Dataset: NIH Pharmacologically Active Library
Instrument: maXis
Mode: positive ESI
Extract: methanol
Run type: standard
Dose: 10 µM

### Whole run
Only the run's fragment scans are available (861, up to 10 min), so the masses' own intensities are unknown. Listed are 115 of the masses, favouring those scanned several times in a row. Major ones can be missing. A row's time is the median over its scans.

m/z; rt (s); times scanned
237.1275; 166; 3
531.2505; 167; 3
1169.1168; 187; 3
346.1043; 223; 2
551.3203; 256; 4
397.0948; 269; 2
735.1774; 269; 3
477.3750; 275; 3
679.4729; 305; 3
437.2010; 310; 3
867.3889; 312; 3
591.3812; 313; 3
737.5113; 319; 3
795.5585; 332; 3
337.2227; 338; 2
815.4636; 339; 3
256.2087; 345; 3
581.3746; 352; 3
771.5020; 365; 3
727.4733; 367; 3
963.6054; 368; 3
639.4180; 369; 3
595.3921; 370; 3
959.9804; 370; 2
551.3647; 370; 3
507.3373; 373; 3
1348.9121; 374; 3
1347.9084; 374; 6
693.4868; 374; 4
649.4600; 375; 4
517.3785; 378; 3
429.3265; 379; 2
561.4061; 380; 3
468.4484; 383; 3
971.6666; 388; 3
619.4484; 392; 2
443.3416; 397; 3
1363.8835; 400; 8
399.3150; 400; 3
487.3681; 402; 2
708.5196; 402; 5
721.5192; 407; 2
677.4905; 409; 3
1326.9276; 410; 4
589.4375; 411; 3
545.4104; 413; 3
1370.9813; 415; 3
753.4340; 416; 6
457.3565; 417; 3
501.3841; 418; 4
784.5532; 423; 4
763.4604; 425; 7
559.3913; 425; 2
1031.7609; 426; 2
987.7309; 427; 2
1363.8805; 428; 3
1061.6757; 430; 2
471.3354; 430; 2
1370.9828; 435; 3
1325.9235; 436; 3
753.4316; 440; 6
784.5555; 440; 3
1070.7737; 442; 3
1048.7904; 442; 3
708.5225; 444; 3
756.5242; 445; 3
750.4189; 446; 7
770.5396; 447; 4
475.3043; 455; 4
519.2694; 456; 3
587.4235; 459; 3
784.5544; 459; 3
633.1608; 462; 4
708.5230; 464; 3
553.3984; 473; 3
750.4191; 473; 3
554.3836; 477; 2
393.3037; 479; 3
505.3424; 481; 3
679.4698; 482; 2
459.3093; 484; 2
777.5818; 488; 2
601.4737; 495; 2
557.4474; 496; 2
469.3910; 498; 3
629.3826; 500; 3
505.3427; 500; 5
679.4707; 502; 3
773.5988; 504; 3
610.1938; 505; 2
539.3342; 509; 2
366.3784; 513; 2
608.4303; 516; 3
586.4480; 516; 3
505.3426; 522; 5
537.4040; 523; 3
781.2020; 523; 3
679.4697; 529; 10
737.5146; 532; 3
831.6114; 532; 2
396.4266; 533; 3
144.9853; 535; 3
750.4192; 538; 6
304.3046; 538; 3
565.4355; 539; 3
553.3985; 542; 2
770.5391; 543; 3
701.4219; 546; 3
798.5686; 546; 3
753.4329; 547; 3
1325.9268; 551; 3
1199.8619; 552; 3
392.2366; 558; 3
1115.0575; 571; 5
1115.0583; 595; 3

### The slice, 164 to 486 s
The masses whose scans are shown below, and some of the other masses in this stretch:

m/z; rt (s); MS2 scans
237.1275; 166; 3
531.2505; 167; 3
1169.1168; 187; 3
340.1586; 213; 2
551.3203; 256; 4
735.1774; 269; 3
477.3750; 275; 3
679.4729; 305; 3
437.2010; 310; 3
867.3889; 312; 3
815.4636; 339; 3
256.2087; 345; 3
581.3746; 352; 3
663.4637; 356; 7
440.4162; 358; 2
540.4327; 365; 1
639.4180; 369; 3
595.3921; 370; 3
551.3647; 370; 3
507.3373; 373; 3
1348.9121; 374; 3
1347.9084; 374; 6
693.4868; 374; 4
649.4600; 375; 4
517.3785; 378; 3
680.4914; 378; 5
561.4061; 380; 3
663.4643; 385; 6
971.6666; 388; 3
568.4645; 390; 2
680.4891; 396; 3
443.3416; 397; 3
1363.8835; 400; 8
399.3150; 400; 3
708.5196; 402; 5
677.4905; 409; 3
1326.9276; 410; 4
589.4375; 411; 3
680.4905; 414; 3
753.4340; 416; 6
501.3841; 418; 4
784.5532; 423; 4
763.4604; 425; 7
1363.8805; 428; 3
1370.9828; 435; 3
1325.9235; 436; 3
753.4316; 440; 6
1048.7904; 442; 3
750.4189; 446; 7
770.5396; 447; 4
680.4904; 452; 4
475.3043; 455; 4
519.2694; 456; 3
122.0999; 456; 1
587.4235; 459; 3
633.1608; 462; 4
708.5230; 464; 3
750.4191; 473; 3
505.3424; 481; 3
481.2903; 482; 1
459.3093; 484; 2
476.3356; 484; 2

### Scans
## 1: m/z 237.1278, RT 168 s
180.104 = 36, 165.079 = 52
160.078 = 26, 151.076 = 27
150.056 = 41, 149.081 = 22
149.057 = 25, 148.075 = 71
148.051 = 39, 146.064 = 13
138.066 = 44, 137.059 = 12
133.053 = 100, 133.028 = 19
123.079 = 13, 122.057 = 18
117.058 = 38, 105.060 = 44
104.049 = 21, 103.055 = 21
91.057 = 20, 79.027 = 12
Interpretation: Tentative composition C17H17O+. Another ion of the same compound would help confirm this. Much of the strong signal is not assigned to this ion.

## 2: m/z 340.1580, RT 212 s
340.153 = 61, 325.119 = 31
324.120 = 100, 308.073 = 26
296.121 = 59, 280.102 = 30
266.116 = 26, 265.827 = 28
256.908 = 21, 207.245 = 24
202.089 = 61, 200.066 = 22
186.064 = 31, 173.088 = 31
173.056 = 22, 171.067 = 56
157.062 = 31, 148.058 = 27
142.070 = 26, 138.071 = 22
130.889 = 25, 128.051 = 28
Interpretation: Tentatively papaverine, COc1ccc(Cc2nccc3cc(OC)c(OC)cc23)cc1OC (C20H21NO4, [M+H]+). Much of the strong signal is not assigned to this ion.

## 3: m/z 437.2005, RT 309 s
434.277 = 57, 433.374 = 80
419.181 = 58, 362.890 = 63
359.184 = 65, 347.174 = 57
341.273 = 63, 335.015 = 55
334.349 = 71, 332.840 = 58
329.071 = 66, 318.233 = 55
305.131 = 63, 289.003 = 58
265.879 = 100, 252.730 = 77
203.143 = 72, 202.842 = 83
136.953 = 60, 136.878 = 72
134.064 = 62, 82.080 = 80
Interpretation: Tentative composition C24H31ClN2NaO2+. Another ion of the same compound would help confirm this. Much of the strong signal is not assigned to this ion.

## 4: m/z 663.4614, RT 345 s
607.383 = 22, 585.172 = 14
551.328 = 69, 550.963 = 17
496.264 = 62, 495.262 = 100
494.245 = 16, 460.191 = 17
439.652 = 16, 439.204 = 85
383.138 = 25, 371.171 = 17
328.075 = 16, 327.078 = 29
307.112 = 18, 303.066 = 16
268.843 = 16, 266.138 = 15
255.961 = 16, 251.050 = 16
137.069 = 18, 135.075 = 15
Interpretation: Tentative composition C42H64O4P+. A better scan would help confirm this. Much of the strong signal is not assigned to this ion.

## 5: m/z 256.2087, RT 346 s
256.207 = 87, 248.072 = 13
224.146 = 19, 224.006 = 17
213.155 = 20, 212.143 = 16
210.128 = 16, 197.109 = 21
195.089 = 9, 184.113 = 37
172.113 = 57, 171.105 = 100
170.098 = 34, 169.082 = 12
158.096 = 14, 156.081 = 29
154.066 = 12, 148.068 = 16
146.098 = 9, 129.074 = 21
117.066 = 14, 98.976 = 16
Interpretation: Tentative composition C18H26N+. A better scan would help confirm this.
Peak assignments:
m/z 156.081 C11H10N+
m/z 158.096 C11H12N+ loss of C7H14
m/z 170.098 C12H12N+ loss of C6H14
m/z 172.113 C12H14N+ loss of C6H12
m/z 184.113 C13H14N+ loss of C5H12
m/z 212.143 C15H18N+ loss of C3H8
m/z 256.207 precursor

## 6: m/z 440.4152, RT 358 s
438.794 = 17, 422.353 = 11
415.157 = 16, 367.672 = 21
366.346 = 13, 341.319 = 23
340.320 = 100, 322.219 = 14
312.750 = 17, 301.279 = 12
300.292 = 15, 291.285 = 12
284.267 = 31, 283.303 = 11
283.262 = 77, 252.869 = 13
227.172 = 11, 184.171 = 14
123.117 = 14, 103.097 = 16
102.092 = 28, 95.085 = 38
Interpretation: Ion C27H54NO3+, likely [M+H]+ of C27H53NO3; structure open. A better scan would help confirm this.
Chance of each structure for C27H53NO3 [M+H]+:
CCCCCCCCCCCCCCCC(=O)OCCN1C(C)(C)CC(O)CC1(C)C (in silico) (15%)
something else (85%)
Peak assignments:
m/z 95.085 C7H11+
m/z 102.092 C5H12NO+
m/z 123.117 C9H15+
m/z 184.171 C11H22NO+
m/z 283.262 C18H35O2+
m/z 300.292 C18H38NO2+
m/z 340.320 C21H42NO2+
m/z 341.319 C25H41+

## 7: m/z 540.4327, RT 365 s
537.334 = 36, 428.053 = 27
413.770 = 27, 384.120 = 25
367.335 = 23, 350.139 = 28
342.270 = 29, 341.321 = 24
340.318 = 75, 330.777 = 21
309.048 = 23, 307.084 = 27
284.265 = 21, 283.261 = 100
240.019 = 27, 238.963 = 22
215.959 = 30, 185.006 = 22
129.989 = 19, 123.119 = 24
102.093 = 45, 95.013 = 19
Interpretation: Tentative composition C31H58NO6+. A better scan would help confirm this. Much of the strong signal is not assigned to this ion.

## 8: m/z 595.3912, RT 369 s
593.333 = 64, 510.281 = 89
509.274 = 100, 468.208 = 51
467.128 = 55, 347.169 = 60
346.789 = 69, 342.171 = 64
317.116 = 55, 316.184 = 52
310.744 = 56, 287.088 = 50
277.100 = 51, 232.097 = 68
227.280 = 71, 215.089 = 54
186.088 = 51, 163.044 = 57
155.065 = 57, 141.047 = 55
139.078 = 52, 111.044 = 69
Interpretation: Tentative composition C33H55O9+. A better scan would help confirm this.

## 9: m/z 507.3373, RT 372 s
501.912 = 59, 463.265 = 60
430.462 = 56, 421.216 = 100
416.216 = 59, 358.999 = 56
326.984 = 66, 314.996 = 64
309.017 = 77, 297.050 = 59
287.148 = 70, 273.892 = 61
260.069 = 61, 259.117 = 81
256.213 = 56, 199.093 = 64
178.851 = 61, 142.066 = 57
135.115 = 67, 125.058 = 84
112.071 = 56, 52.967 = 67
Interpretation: Tentative composition C29H47O7+. A better scan would help confirm this.

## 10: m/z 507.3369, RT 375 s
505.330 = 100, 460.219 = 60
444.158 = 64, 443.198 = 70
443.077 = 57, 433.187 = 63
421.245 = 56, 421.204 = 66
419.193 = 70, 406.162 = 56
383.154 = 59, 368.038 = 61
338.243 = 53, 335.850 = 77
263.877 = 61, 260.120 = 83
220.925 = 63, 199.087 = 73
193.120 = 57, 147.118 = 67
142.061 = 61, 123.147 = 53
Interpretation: Tentative composition C29H47O7+. A better scan would help confirm this. Much of the strong signal is not assigned to this ion.

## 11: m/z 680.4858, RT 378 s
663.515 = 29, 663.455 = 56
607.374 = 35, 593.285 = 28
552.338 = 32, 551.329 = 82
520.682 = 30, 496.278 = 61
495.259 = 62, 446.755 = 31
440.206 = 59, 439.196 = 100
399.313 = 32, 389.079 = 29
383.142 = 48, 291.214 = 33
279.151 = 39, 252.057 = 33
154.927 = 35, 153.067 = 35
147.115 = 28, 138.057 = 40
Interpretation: Tentative composition C42H67NO4P+. Another ion of the same compound would help confirm this.

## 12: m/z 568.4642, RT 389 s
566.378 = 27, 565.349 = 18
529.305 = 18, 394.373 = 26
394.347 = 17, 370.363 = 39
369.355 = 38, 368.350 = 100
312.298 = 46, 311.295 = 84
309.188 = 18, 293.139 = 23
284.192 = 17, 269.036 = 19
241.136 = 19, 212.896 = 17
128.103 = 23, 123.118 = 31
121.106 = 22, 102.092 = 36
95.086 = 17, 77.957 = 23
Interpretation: Tentative composition C33H62NO6+. A better scan would help confirm this.
Chance of each structure for C33H61NO6 [M+H]+:
CCCCCCCCCCCCCCCCCC(=O)OCCN1C(C)(C)CC(OC(=O)CCC(=O)O)CC1(C)C (in silico) (10%)
something else (90%)
Peak assignments:
m/z 95.086 C7H11+
m/z 102.092 C5H12NO+
m/z 123.118 C9H15+
m/z 293.139 C16H21O5+
m/z 311.295 C20H39O2+
m/z 368.350 C23H46NO2+
m/z 370.363 C23H48NO2+

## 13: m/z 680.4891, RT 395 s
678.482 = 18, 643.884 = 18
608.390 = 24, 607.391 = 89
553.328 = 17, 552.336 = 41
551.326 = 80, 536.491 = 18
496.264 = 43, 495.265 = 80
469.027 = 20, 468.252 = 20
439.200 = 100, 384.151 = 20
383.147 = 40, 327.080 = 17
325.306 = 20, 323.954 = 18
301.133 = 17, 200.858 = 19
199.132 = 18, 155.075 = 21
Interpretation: Tentative composition C42H67NO4P+. Another ion of the same compound would help confirm this.
Peak assignments:
m/z 439.200 C26H32O4P+
m/z 495.265 C30H40O4P+
m/z 496.264 C29H39NO4P+
m/z 551.326 C34H48O4P+
m/z 607.391 C38H56O4P+ loss of C4H11N
m/z 608.390 C37H55NO4P+ loss of C5H12

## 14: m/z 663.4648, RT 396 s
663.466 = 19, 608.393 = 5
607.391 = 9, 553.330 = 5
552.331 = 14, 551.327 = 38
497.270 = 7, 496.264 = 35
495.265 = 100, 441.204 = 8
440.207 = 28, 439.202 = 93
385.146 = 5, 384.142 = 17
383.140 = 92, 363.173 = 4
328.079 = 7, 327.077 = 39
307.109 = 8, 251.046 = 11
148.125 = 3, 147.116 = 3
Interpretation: [M+H]+ of C42H63O4P; probably Tris(2,4-di-tert-butylphenyl)phosphate, CC(C)(C)c1ccc(OP(=O)(Oc2ccc(C(C)(C)C)cc2C(C)(C)C)Oc2ccc(C(C)(C)C)cc2C(C)(C)C)c(C(C)(C)C)c1 or a near isomer.
Chance of each structure for C42H63O4P [M+H]+:
Tris(2,4-di-tert-butylphenyl)phosphate, CC(C)(C)c1ccc(OP(=O)(Oc2ccc(C(C)(C)C)cc2C(C)(C)C)Oc2ccc(C(C)(C)C)cc2C(C)(C)C)c(C(C)(C)C)c1 (41%)
something else (59%)
Peak assignments:
m/z 383.140 C22H24O4P+
m/z 439.202 C26H32O4P+
m/z 495.265 C30H40O4P+
m/z 551.327 C34H48O4P+
m/z 607.391 C38H56O4P+ loss of C4H8

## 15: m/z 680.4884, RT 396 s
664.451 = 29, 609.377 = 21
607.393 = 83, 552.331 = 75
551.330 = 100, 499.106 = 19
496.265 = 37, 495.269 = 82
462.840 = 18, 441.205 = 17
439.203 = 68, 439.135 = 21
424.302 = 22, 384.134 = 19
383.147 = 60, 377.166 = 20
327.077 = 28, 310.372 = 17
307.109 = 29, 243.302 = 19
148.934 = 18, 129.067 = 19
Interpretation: Tentative composition C42H67NO4P+. Another ion of the same compound would help confirm this.
Peak assignments:
m/z 384.134 C21H23NO4P+
m/z 439.203 C26H32O4P+
m/z 495.269 C30H40O4P+
m/z 496.265 C29H39NO4P+
m/z 551.330 C34H48O4P+
m/z 607.393 C38H56O4P+ loss of C4H11N
m/z 664.451 C41H63NO4P+ loss of CH4

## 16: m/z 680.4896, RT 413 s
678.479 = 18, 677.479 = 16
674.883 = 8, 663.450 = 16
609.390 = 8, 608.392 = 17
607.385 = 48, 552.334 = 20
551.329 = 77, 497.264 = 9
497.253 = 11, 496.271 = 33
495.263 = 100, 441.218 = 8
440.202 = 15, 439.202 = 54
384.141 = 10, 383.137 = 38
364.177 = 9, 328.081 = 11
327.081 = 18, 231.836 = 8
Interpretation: Tentatively Tris(2,4-di-tert-butylphenyl)phosphate, CC(C)(C)c1ccc(OP(=O)(Oc2ccc(C(C)(C)C)cc2C(C)(C)C)Oc2ccc(C(C)(C)C)cc2C(C)(C)C)c(C(C)(C)C)c1 (C42H63O4P, [M+NH4]+).
Chance of each structure for C42H63O4P [M+NH4]+:
Tris(2,4-di-tert-butylphenyl)phosphate, CC(C)(C)c1ccc(OP(=O)(Oc2ccc(C(C)(C)C)cc2C(C)(C)C)Oc2ccc(C(C)(C)C)cc2C(C)(C)C)c(C(C)(C)C)c1 (58%)
something else (42%)
Peak assignments:
m/z 383.137 C22H24O4P+
m/z 439.202 C26H32O4P+
m/z 440.202 C25H31NO4P+
m/z 441.218 C26H34O4P+
m/z 495.263 C30H40O4P+
m/z 551.329 C34H48O4P+
m/z 607.385 C38H56O4P+ loss of C4H11N
m/z 663.450 C42H64O4P+ loss of NH3

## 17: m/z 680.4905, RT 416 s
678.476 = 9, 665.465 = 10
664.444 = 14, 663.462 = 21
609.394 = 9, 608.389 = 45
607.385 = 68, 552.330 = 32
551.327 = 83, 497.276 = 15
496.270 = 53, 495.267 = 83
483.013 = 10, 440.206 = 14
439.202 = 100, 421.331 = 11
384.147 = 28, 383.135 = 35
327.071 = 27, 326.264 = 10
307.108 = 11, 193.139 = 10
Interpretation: Tentative composition C42H67NO4P+.
Peak assignments:
m/z 439.202 C26H32O4P+
m/z 495.267 C30H40O4P+
m/z 551.327 C34H48O4P+
m/z 607.385 C38H56O4P+ loss of C4H11N
m/z 608.389 C37H55NO4P+ loss of C5H12
m/z 664.444 C41H63NO4P+ loss of CH4

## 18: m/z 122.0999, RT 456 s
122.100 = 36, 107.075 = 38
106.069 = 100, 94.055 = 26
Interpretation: Tentative composition C5H16NS+.
Chance of each structure for C5H15NS [M+H]+:
CN(C)S(C)(C)C (43%)
something else (57%)
Peak assignments:
m/z 106.069 C4H12NS+ loss of CH4
m/z 122.100 precursor

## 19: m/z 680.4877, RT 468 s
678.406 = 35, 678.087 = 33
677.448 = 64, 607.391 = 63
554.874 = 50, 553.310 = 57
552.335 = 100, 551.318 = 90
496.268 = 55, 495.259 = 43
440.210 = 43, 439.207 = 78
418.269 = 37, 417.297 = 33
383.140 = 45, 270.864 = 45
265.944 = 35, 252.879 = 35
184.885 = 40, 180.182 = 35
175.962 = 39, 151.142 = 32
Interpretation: Tentative composition C42H67NO4P+. A better scan would help confirm this.

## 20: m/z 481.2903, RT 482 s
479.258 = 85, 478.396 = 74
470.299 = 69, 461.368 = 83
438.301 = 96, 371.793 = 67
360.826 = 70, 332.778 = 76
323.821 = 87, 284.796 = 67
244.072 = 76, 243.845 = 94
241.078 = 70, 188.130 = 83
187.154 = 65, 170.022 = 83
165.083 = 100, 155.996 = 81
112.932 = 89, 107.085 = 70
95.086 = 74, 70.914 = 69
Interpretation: Tentative composition C28H43NaO3P+. Another ion of the same compound would help confirm this.

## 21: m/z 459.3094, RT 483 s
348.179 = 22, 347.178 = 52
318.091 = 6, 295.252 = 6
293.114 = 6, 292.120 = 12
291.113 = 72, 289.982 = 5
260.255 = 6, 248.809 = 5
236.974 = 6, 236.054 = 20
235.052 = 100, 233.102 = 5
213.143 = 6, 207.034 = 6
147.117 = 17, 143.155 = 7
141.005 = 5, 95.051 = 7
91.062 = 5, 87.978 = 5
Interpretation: Tentative composition C28H44O3P+.
Peak assignments:
m/z 147.117 C11H15+
m/z 291.113 C16H20O3P+
m/z 347.178 C20H28O3P+

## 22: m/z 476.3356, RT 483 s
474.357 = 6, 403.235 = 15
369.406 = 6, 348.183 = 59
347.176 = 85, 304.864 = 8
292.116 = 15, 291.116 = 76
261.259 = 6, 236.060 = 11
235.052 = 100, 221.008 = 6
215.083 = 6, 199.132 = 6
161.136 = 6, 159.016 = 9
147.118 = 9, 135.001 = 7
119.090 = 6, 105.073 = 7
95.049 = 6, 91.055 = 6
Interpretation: Ion C28H47NO3P+, likely [M+NH4]+ of C28H43O3P; structure open.
Chance of each structure for C28H43O3P [M+NH4]+:
bis(2,4-ditert-butylphenyl) hydrogen phosphite, CC(C)(C)c1ccc(OP(O)Oc2ccc(C(C)(C)C)cc2C(C)(C)C)c(C(C)(C)C)c1 (41%)
something else (59%)
Peak assignments:
m/z 91.055 C7H7+
m/z 147.118 C11H15+
m/z 261.259 C19H33+
m/z 291.116 C16H20O3P+
m/z 347.176 C20H28O3P+
m/z 403.235 C24H36O3P+ loss of C4H11N

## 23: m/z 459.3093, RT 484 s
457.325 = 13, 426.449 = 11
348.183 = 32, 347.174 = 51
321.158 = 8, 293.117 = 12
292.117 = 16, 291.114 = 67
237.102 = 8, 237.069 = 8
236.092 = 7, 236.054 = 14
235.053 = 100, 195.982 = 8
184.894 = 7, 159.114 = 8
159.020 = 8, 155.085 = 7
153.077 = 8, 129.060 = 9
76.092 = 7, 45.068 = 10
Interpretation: Comes out with scan 22, and the two masses fit one molecule, C28H43O3P, as [M+NH4]+ there and [M+H]+ here. So this ion is probably C28H44O3P+.

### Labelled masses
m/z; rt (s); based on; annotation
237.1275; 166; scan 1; tentatively C17H17O+ (the spectrum may be mixed)
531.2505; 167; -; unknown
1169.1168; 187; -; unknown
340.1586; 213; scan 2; tentatively papaverine, C20H21NO4 [M+H]+ (the spectrum may be mixed)
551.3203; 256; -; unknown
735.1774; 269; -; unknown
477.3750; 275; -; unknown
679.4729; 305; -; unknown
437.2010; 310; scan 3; tentatively C24H31ClN2NaO2+ (the spectrum may be mixed)
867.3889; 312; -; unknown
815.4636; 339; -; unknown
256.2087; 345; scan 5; tentatively C18H26N+
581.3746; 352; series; likely a PEG-type polymer or detergent, in a series 44.026 Da apart in neutral mass
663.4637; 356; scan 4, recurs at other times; tentatively C42H64O4P+ (the spectrum may be mixed) (perhaps background, or a peak's tail)
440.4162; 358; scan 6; probably C27H53NO3 [M+H]+
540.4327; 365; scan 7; tentatively C31H58NO6+ (the spectrum may be mixed)
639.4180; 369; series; likely a PEG-type polymer or detergent, in a series 44.026 Da apart in neutral mass
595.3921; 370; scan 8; tentatively C33H55O9+, in a PEG-type series, so probably a contaminant
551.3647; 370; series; likely a PEG-type polymer or detergent, in a series 44.026 Da apart in neutral mass
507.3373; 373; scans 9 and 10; tentatively C29H47O7+, in a PEG-type series, so probably a contaminant
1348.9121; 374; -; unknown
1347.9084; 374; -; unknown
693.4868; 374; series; likely a PEG-type polymer or detergent, in a series 44.026 Da apart in neutral mass
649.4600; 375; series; likely a PEG-type polymer or detergent, in a series 44.026 Da apart in neutral mass
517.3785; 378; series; likely a PEG-type polymer or detergent, in a series 44.026 Da apart in neutral mass
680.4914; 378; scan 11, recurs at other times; tentatively C42H67NO4P+ (perhaps background, or a peak's tail)
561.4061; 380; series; likely a PEG-type polymer or detergent, in a series 44.026 Da apart in neutral mass
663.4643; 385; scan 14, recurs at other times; likely Tris(2,4-di-tert-butylphenyl)phosphate or an isomer, C42H63O4P [M+H]+, usually a lab contaminant (perhaps background, or a peak's tail)
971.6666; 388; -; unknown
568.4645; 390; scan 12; tentatively C33H62NO6+
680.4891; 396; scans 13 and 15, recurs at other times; tentatively C42H67NO4P+ (perhaps background, or a peak's tail)
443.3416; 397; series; likely a PEG-type polymer or detergent, in a series 44.026 Da apart in neutral mass
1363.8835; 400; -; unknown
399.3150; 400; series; likely a PEG-type polymer or detergent, in a series 44.026 Da apart in neutral mass
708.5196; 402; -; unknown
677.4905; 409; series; likely a PEG-type polymer or detergent, in a series 44.026 Da apart in neutral mass
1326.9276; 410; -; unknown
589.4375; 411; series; likely a PEG-type polymer or detergent, in a series 44.026 Da apart in neutral mass
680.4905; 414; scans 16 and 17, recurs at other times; tentatively Tris(2,4-di-tert-butylphenyl)phosphate, C42H63O4P [M+NH4]+, usually a lab contaminant (perhaps background, or a peak's tail)
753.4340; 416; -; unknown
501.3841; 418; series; likely a PEG-type polymer or detergent, in a series 44.026 Da apart in neutral mass
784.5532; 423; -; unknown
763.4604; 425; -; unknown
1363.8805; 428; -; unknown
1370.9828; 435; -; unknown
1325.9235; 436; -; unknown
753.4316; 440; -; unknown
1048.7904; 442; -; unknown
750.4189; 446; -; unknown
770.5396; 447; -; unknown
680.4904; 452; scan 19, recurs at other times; tentatively C42H67NO4P+ (perhaps background, or a peak's tail)
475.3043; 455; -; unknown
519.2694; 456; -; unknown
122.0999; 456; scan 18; tentatively C5H16NS+
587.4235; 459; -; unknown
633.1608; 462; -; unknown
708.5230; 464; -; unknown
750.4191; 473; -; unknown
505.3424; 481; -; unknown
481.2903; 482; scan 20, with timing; probably [M+Na]+ of the molecule that gives 476.3356 (C28H43O3P)
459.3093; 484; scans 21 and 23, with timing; probably [M+H]+ of the molecule that gives 476.3356 (C28H43O3P)
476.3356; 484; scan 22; probably C28H43O3P [M+NH4]+

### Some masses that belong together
- At 484 s, 3 masses probably come from one molecule, C28H43O3P: 476.3356 [M+NH4]+, 459.3093 [M+H]+ and 481.2903 [M+Na]+.